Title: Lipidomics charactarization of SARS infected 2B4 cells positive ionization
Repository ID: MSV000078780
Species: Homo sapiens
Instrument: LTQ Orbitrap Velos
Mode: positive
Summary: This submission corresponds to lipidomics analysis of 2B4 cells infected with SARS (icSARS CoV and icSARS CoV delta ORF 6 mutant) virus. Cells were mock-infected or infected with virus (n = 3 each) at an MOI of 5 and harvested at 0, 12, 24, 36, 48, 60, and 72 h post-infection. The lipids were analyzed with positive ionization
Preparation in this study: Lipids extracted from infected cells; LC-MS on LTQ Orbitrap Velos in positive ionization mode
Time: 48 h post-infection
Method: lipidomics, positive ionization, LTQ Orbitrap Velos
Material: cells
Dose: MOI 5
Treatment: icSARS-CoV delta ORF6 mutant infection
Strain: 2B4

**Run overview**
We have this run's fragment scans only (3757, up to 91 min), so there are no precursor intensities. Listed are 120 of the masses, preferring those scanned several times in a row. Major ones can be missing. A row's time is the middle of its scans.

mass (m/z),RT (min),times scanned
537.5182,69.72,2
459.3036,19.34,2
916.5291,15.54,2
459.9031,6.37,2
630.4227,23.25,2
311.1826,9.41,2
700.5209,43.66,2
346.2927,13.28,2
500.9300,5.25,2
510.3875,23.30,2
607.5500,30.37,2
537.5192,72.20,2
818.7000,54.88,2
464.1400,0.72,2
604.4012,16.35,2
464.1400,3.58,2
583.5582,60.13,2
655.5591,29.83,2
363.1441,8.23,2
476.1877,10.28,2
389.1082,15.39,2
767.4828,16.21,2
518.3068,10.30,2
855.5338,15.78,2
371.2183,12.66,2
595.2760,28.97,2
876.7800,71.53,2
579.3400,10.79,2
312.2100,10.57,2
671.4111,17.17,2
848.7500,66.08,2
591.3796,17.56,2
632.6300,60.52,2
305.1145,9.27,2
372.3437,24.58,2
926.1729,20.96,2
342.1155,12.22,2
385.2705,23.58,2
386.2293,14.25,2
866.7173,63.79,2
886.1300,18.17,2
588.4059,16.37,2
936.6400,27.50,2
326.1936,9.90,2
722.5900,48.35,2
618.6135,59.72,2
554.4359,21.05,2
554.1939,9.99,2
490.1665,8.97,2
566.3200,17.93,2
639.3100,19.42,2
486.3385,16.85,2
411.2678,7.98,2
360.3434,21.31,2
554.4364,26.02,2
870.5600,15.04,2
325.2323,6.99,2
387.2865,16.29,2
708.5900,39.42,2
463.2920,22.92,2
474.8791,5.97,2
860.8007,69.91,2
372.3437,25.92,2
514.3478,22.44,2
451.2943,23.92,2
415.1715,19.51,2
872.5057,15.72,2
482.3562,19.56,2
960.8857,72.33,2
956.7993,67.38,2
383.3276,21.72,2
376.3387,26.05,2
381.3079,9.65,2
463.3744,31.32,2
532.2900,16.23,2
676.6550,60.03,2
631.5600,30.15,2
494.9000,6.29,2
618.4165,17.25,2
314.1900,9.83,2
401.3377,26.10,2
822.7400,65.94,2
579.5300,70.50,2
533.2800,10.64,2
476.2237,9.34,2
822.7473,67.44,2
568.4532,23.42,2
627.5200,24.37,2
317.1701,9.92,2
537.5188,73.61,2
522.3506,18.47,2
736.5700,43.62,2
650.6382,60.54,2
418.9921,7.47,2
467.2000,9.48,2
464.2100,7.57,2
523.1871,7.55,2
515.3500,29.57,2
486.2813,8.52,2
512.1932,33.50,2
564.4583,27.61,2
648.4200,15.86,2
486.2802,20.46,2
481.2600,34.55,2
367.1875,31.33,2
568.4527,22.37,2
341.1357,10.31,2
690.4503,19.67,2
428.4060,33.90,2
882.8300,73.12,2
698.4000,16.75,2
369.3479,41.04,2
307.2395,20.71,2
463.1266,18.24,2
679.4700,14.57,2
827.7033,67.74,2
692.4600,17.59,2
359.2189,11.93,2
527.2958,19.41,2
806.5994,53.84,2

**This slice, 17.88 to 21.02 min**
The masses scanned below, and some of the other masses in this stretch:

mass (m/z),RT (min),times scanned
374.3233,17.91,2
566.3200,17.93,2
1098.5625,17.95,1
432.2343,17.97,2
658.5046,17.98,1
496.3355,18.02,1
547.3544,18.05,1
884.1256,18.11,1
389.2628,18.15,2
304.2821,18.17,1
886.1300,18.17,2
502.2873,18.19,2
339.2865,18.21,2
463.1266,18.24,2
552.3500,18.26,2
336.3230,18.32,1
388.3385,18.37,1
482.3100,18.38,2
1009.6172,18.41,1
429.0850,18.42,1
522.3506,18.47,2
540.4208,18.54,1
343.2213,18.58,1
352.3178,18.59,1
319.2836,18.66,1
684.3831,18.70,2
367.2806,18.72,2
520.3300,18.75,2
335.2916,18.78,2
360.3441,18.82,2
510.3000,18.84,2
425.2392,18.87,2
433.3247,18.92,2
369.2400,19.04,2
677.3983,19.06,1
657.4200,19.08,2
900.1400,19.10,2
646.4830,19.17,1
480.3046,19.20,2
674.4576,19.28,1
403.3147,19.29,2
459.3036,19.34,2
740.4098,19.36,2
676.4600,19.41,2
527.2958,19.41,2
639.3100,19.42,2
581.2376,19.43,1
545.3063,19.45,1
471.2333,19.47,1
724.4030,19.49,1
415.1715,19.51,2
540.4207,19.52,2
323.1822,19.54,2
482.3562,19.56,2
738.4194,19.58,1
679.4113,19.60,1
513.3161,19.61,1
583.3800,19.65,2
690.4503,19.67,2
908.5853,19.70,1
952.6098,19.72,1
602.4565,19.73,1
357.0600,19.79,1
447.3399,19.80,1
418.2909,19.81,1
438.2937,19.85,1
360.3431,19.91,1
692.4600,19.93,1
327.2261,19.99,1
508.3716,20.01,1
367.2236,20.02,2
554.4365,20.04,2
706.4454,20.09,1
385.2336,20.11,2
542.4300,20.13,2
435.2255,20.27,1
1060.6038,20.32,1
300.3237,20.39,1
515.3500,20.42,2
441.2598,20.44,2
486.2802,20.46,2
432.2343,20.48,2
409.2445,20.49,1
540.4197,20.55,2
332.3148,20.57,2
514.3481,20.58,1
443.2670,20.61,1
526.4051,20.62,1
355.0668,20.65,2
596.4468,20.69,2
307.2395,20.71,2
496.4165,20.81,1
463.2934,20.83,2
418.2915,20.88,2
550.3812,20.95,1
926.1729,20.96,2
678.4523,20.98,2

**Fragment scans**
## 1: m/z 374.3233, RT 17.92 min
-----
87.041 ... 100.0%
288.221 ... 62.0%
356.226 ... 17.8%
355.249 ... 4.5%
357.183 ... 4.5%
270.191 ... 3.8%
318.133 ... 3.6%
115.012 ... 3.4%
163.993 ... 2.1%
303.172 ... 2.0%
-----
Best ion formula, uncertain: C21H44NO4+. A better scan would help confirm this. Some main peaks are unassigned, so the spectrum may be mixed.

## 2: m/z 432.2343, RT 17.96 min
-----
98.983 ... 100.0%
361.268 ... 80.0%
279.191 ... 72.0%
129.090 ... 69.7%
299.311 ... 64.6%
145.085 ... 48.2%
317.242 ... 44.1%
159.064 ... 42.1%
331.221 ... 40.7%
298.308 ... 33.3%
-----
Best ion formula, uncertain: C24H34NO6+. A better scan would help confirm this.

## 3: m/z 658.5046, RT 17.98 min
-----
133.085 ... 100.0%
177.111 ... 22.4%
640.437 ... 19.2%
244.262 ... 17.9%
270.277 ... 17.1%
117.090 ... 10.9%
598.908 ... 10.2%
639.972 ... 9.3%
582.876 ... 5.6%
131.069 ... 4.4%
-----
Likely formula C33H68O11 ([M+NH4]+, ion C33H72NO11+). Estimated probability 0.90. Class: Organooxygen compounds.
Peak assignments:
117.090: C6H13O2+
131.069: C6H11O3+
133.085: C6H13O3+
177.111: C8H17O4+
244.262: C15H34NO+
270.277: C17H36NO+
Candidates for C33H68O11 [M+NH4]+, with the chance of each:
CC(C)CCCCCCCCCCOCCOCCOCCOCCOCCOCCOCCOCCOCCOCCO: 24%
C13-Alcohol-10-ethoxylate, CCCCCCCCCCCCCOCCOCCOCCOCCOCCOCCOCCOCCOCCOCCO: 20%
none of these: 56%

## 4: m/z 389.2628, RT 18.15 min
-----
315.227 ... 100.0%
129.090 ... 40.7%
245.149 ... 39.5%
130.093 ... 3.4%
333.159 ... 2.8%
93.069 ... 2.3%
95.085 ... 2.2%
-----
Low-mass fragments fit 129.090 C7H13O2+. Candidate ion formulas, none certain: C22H38NaO4+ 0.17. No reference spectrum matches.

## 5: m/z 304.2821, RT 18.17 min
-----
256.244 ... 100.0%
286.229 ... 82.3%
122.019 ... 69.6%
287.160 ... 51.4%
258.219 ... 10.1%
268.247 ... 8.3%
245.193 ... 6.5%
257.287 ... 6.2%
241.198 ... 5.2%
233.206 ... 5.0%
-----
Best ion formula, uncertain: C17H38NO3+. A better scan would help confirm this. Some main peaks are unassigned, so the spectrum may be mixed.

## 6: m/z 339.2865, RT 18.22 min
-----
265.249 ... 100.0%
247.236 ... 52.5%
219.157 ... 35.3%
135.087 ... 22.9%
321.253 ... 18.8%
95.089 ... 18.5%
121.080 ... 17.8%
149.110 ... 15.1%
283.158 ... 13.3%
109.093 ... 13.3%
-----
Composition C21H39O3+; not identified further. A better scan would help confirm this. Some main peaks are unassigned, so the spectrum may be mixed.

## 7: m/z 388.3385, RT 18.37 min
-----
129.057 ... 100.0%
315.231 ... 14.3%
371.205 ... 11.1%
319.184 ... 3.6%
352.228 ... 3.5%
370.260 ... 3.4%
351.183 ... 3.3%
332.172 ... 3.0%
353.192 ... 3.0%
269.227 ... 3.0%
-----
Candidate ion formulas, none certain: C22H46NO4+ 0.15. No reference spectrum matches.

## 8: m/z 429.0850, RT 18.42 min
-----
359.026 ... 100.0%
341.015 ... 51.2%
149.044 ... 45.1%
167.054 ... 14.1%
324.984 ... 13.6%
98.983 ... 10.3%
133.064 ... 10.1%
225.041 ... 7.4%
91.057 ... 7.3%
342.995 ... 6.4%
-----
Reads as siloxane background ion. Estimated probability 0.95.

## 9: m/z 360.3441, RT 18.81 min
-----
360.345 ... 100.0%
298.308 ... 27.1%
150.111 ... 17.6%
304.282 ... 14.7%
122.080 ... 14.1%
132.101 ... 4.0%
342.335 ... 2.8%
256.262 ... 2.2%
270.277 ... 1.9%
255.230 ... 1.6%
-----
Composition C21H46NO3+; not identified further. Estimated probability 0.92.
Peak assignments:
122.080: C4H12NO3+
132.101: C6H14NO2+
150.111: C6H16NO3+
256.262: C16H34NO+
270.277: C17H36NO+
298.308: C19H40NO+
304.282: C17H38NO3+
342.335: C21H44NO2+
360.345: C21H46NO3+ precursor
Candidates for C21H45NO3 [M+H]+, with the chance of each:
CCCCCCCCCCCCCCCCC[N+]([O-])(CCO)CCO (in silico): 12%
none of these: 88%

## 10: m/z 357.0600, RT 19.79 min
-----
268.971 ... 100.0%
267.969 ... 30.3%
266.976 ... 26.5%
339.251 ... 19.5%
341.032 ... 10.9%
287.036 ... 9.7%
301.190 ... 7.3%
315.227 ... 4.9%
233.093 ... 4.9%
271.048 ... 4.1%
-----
Reads as inorganic or metal-containing ion. A better scan would help confirm this. Estimated probability 0.78.

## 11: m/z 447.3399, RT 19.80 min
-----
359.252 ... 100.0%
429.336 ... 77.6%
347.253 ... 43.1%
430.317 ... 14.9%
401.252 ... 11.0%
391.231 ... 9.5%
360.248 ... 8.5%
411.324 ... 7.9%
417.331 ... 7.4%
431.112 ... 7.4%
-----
Best ion formula, uncertain: C26H48NaO4+. A better scan would help confirm this. Estimated probability 0.80.
Peak assignments:
347.253: C20H36NaO3+
359.252: C21H36NaO3+
417.331: C25H46NaO3+
Candidates for C26H48O4 [M+Na]+, with the chance of each:
DINCH, CC(C)CCCCCCOC(=O)C1CCCCC1C(=O)OCCCCCCC(C)C: 10%
none of these: 90%

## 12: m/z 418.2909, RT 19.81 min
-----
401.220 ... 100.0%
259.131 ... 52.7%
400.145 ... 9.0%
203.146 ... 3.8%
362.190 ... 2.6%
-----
Best ion formula, uncertain: C25H40NO4+. A better scan would help confirm this. Some main peaks are unassigned, so the spectrum may be mixed.

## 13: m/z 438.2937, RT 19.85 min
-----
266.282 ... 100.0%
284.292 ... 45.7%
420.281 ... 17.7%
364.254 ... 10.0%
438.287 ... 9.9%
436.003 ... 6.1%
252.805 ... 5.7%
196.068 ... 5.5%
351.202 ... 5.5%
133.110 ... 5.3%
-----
Best ion formula, uncertain: C21H45NO6P+. Another ion of the same compound would help confirm this. Estimated probability 0.57.
Peak assignments:
266.282: C18H36N+
284.292: C18H38NO+

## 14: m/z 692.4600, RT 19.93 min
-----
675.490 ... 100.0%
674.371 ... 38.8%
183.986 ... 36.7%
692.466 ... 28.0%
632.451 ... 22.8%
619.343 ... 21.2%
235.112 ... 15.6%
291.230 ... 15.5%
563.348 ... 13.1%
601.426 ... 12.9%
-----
Best ion formula, uncertain: C41H62N3O6+. A better scan would help confirm this.

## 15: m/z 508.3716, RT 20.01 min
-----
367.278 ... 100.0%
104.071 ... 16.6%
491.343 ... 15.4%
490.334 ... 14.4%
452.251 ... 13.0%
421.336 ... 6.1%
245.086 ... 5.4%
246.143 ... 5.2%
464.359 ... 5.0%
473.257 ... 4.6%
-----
Best ion formula, uncertain: C26H55NO6P+. A better scan would help confirm this. Some main peaks are unassigned, so the spectrum may be mixed.

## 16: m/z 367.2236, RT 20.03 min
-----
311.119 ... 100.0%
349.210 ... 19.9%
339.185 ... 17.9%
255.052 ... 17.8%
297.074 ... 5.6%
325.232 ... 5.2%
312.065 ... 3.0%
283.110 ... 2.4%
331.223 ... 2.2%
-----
Best ion formula, uncertain: C24H31O3+. Another ion of the same compound would help confirm this. Some main peaks are unassigned, so the spectrum may be mixed.

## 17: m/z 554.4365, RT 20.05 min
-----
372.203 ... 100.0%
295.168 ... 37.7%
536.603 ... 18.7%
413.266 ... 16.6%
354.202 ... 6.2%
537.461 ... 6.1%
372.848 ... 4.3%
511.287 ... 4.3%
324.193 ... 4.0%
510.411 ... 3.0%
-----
Composition C32H60NO6+; not identified further. A better scan would help confirm this. Some main peaks are unassigned, so the spectrum may be mixed.

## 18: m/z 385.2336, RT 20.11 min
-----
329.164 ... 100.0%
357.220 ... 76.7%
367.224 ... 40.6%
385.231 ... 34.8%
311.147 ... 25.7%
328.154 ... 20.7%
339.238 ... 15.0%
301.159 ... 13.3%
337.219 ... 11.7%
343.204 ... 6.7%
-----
Composition C24H33O4+; not identified further. A better scan would help confirm this. Some main peaks are unassigned, so the spectrum may be mixed.

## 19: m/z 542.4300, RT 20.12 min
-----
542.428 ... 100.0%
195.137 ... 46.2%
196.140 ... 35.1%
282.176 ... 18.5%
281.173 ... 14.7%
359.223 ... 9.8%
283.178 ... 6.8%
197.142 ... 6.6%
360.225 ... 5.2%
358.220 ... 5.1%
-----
No confident formula. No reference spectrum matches.

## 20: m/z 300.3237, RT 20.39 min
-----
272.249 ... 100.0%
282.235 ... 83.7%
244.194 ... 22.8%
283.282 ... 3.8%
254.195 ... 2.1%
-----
Composition C19H42NO+; not identified further. A better scan would help confirm this. Some main peaks are unassigned, so the spectrum may be mixed.

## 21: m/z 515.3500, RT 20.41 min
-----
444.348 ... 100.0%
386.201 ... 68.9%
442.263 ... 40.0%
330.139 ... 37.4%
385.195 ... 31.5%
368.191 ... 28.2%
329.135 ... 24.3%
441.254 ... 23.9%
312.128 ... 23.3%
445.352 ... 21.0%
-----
No confident formula. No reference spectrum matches.

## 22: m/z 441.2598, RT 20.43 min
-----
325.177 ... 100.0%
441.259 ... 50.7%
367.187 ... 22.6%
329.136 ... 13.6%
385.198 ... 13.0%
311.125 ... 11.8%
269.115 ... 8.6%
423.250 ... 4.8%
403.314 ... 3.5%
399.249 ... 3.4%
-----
Composition C27H37O5+; not identified further. Estimated probability 0.98.
Peak assignments:
269.115: C17H17O3+
311.125: C19H19O4+
325.177: C21H25O3+
329.136: C19H21O5+
367.187: C23H27O4+
385.198: C23H29O5+
423.250: C27H35O4+
441.259: C27H37O5+ precursor

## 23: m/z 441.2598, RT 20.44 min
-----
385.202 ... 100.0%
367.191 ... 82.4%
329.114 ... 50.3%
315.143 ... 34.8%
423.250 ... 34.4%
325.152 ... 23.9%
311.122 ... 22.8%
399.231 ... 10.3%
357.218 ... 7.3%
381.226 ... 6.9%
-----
Composition C27H37O5+; not identified further. A better scan would help confirm this.

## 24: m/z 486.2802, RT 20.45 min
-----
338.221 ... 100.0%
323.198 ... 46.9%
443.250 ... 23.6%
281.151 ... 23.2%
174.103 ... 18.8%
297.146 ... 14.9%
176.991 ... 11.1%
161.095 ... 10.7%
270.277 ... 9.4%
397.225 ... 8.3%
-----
Best ion formula, uncertain: C28H40NO6+. A better scan would help confirm this. Estimated probability 0.73.
Peak assignments:
161.095: C11H13O+
174.103: C12H14O+•
281.151: C19H21O2+
297.146: C19H21O3+
323.198: C22H27O2+
338.221: C23H30O2+•

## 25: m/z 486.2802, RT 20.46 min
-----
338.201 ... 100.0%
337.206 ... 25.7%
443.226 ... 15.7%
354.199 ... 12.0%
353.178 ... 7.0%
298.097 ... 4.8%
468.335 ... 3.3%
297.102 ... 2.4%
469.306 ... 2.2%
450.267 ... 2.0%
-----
Best ion formula, uncertain: C28H40NO6+. A better scan would help confirm this. Estimated probability 0.75.
Peak assignments:
338.201: C26H26+•
354.199: C19H30O6+•
443.226: C25H33NO6+•

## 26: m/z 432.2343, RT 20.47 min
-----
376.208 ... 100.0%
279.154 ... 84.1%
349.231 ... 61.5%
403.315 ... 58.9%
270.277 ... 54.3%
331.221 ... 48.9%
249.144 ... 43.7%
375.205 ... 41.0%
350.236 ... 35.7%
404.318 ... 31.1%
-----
No confident formula. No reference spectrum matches.

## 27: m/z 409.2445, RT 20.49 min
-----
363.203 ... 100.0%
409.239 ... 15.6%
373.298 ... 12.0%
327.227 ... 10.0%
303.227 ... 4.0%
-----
Best ion formula, uncertain: C25H33N2O3+. A better scan would help confirm this. Estimated probability 0.89.
Peak assignments:
363.203: C23H27N2O2+

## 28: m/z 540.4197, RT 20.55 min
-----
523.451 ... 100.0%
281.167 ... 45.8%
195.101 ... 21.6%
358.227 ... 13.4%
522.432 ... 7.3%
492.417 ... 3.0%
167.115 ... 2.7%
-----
Best ion formula, uncertain: C31H58NO6+. A better scan would help confirm this. Some main peaks are unassigned, so the spectrum may be mixed.

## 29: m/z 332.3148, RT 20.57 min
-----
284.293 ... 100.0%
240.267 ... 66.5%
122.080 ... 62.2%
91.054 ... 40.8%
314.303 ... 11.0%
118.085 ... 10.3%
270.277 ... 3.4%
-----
Low-mass fragments fit 122.080 C4H12NO3+, 118.085 C5H12NO2+, 91.054 C7H7+. Commonly read as 91.054 (benzyl or tropylium), though other structures fit. No confident formula. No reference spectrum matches.

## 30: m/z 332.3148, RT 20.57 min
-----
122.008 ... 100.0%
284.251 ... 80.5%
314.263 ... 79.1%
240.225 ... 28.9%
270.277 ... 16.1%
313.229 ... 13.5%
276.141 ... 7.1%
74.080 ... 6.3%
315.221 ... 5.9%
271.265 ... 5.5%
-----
Best ion formula, uncertain: C19H42NO3+. A better scan would help confirm this.

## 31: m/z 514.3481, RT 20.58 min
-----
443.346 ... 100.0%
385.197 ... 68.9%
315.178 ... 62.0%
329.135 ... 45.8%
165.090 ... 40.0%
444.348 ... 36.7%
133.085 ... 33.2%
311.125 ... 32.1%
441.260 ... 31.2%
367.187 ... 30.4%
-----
Likely formula C31H44O5 ([M+NH4]+, ion C31H48NO5+).

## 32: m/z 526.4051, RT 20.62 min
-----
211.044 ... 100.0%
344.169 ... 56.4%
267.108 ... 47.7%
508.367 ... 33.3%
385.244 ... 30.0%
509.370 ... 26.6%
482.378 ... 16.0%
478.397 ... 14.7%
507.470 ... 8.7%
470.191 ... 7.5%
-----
Best ion formula, uncertain: C30H56NO6+. A better scan would help confirm this.

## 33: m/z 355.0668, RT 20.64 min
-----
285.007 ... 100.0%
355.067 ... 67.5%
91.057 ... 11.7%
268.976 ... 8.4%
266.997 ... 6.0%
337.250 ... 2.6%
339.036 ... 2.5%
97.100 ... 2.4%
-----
Reads as siloxane background ion. Estimated probability 0.95.

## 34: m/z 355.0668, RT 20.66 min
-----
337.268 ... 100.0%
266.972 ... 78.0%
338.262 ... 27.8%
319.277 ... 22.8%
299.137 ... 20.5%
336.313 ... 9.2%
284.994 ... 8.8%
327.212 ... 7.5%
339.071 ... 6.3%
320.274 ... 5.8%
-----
Reads as siloxane background ion. A better scan would help confirm this. Estimated probability 0.93.

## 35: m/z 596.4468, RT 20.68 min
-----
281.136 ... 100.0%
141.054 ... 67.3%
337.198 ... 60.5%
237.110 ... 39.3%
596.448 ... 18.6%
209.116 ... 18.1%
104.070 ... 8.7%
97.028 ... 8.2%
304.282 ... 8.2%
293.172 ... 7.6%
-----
Low-mass fragments fit 141.054 C7H9O3+, 104.070 C4H10NO2+, 97.028 C5H5O2+. No confident formula. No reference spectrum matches.

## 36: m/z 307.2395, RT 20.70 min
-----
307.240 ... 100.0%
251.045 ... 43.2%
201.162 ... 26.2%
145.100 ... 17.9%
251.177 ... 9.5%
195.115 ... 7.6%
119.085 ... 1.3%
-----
Neutral losses: C4H8 to 251.177. Low-mass fragments fit 145.100 C11H13+. No confident formula. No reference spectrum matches.

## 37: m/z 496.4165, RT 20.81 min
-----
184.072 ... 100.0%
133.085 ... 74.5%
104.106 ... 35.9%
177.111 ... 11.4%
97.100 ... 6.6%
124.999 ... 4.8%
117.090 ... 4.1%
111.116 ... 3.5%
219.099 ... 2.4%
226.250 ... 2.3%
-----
Low-mass fragments fit 133.085 C6H13O3+, 104.106 C5H14NO+, 97.100 C7H13+. Commonly read as 133.085 (polyethylene glycol unit), 104.106 (choline), though other structures fit. No confident formula. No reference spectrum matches.

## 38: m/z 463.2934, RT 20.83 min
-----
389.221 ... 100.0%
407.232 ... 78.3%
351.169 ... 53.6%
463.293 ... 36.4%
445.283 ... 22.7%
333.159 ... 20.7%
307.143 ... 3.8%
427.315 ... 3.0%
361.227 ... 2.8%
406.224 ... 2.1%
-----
Neutral losses: H2O to 445.283, C4H8 to 407.232. Candidate ion formulas, none certain: C27H44O4P+ 0.53. Assuming C27H44O4P+: peaks explained: 445.283 C27H42O3P+, 407.232 C23H36O4P+, 389.221 C23H34O3P+, 351.169 C19H28O4P+, 333.159 C19H26O3P+. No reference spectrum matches.

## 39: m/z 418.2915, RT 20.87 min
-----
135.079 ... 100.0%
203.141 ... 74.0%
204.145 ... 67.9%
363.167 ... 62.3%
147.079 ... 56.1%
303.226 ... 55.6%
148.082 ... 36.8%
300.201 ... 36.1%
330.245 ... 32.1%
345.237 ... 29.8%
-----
Best ion formula, uncertain: C25H40NO4+. Some main peaks are unassigned, so the spectrum may be mixed.

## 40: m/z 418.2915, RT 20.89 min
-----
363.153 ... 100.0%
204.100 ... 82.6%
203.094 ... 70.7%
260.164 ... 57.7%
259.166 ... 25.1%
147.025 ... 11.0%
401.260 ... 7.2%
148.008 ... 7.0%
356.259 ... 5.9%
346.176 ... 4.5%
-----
Composition C25H40NO4+; not identified further. A better scan would help confirm this.

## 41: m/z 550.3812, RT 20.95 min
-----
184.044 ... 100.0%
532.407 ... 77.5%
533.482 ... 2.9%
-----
Best ion formula, uncertain: C28H57NO7P+.

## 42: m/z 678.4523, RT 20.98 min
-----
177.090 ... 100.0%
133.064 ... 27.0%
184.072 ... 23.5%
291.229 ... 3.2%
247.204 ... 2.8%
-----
Best ion formula, uncertain: C38H64NO9+. Estimated probability 0.66.
Peak assignments:
133.064: C9H9O+
177.090: C11H13O2+

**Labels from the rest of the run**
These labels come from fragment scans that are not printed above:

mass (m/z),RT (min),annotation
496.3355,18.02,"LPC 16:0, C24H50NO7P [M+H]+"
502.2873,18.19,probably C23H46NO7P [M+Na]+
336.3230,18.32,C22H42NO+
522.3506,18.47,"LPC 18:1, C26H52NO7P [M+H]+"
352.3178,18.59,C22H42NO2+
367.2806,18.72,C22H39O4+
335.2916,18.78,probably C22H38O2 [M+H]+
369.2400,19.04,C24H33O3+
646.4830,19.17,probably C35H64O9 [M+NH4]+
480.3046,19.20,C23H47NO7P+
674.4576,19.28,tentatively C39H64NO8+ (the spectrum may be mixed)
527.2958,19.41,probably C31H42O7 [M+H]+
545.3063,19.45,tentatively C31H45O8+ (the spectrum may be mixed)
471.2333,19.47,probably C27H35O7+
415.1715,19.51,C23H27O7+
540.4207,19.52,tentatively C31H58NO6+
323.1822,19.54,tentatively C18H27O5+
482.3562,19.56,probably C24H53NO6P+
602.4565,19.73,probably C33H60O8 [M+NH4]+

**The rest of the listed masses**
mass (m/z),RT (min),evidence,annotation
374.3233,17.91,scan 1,tentatively C21H44NO4+ (the spectrum may be mixed)
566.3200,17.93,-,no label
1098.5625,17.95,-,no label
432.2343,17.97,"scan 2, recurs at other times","tentatively C24H34NO6+ (perhaps background, or a peak's tail)"
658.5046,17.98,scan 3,probably C33H68O11 [M+NH4]+
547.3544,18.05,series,"probably an ethoxylated polymer, one of a series with steps of C2H4O"
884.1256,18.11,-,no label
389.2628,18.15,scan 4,no label
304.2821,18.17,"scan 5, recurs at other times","tentatively C17H38NO3+ (the spectrum may be mixed) (perhaps background, or a peak's tail)"
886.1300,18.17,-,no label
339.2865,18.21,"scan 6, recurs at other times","probably C21H39O3+ (the spectrum may be mixed) (perhaps background, or a peak's tail)"
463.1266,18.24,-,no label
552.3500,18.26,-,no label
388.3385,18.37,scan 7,no label
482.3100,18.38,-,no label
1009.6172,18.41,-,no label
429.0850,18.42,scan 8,probably a siloxane background ion
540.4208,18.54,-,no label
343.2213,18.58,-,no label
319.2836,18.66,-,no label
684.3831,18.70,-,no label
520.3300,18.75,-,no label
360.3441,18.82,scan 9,C21H46NO3+
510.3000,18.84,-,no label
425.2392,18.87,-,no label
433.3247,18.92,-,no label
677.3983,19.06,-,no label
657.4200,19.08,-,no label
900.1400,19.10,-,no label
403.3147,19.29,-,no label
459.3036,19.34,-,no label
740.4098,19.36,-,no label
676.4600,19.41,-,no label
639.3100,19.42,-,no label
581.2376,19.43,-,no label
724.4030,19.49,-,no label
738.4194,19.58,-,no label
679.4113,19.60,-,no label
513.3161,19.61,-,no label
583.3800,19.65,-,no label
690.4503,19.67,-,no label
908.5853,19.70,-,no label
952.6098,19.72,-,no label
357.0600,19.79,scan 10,probably an inorganic or metal-containing ion
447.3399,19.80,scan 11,tentatively C26H48NaO4+
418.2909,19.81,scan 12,tentatively C25H40NO4+ (the spectrum may be mixed)
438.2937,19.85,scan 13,tentatively C21H45NO6P+
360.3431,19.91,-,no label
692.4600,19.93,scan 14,tentatively C41H62N3O6+
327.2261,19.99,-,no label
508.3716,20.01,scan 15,tentatively C26H55NO6P+ (the spectrum may be mixed)
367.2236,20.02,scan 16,tentatively C24H31O3+ (the spectrum may be mixed)
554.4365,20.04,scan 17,probably C32H60NO6+ (the spectrum may be mixed)
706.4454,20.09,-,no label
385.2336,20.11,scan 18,probably C24H33O4+ (the spectrum may be mixed)
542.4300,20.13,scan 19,no label
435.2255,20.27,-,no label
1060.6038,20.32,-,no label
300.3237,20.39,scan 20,probably C19H42NO+ (the spectrum may be mixed)
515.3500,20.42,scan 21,no label
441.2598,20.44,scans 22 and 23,C27H37O5+
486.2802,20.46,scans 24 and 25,tentatively C28H40NO6+
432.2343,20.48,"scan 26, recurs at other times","no label (perhaps background, or a peak's tail)"
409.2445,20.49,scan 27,tentatively C25H33N2O3+
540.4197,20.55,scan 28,tentatively C31H58NO6+ (the spectrum may be mixed)
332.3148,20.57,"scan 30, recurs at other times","tentatively C19H42NO3+ (perhaps background, or a peak's tail)"
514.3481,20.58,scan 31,probably C31H44O5 [M+NH4]+
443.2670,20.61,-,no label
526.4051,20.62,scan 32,tentatively C30H56NO6+
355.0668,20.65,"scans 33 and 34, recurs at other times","probably a siloxane background ion (perhaps background, or a peak's tail)"
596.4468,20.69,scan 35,no label
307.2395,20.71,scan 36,no label
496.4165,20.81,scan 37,no label
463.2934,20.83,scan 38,no label
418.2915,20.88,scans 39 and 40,tentatively C25H40NO4+ (the spectrum may be mixed)
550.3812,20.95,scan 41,tentatively C28H57NO7P+
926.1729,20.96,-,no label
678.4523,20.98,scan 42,tentatively C38H64NO9+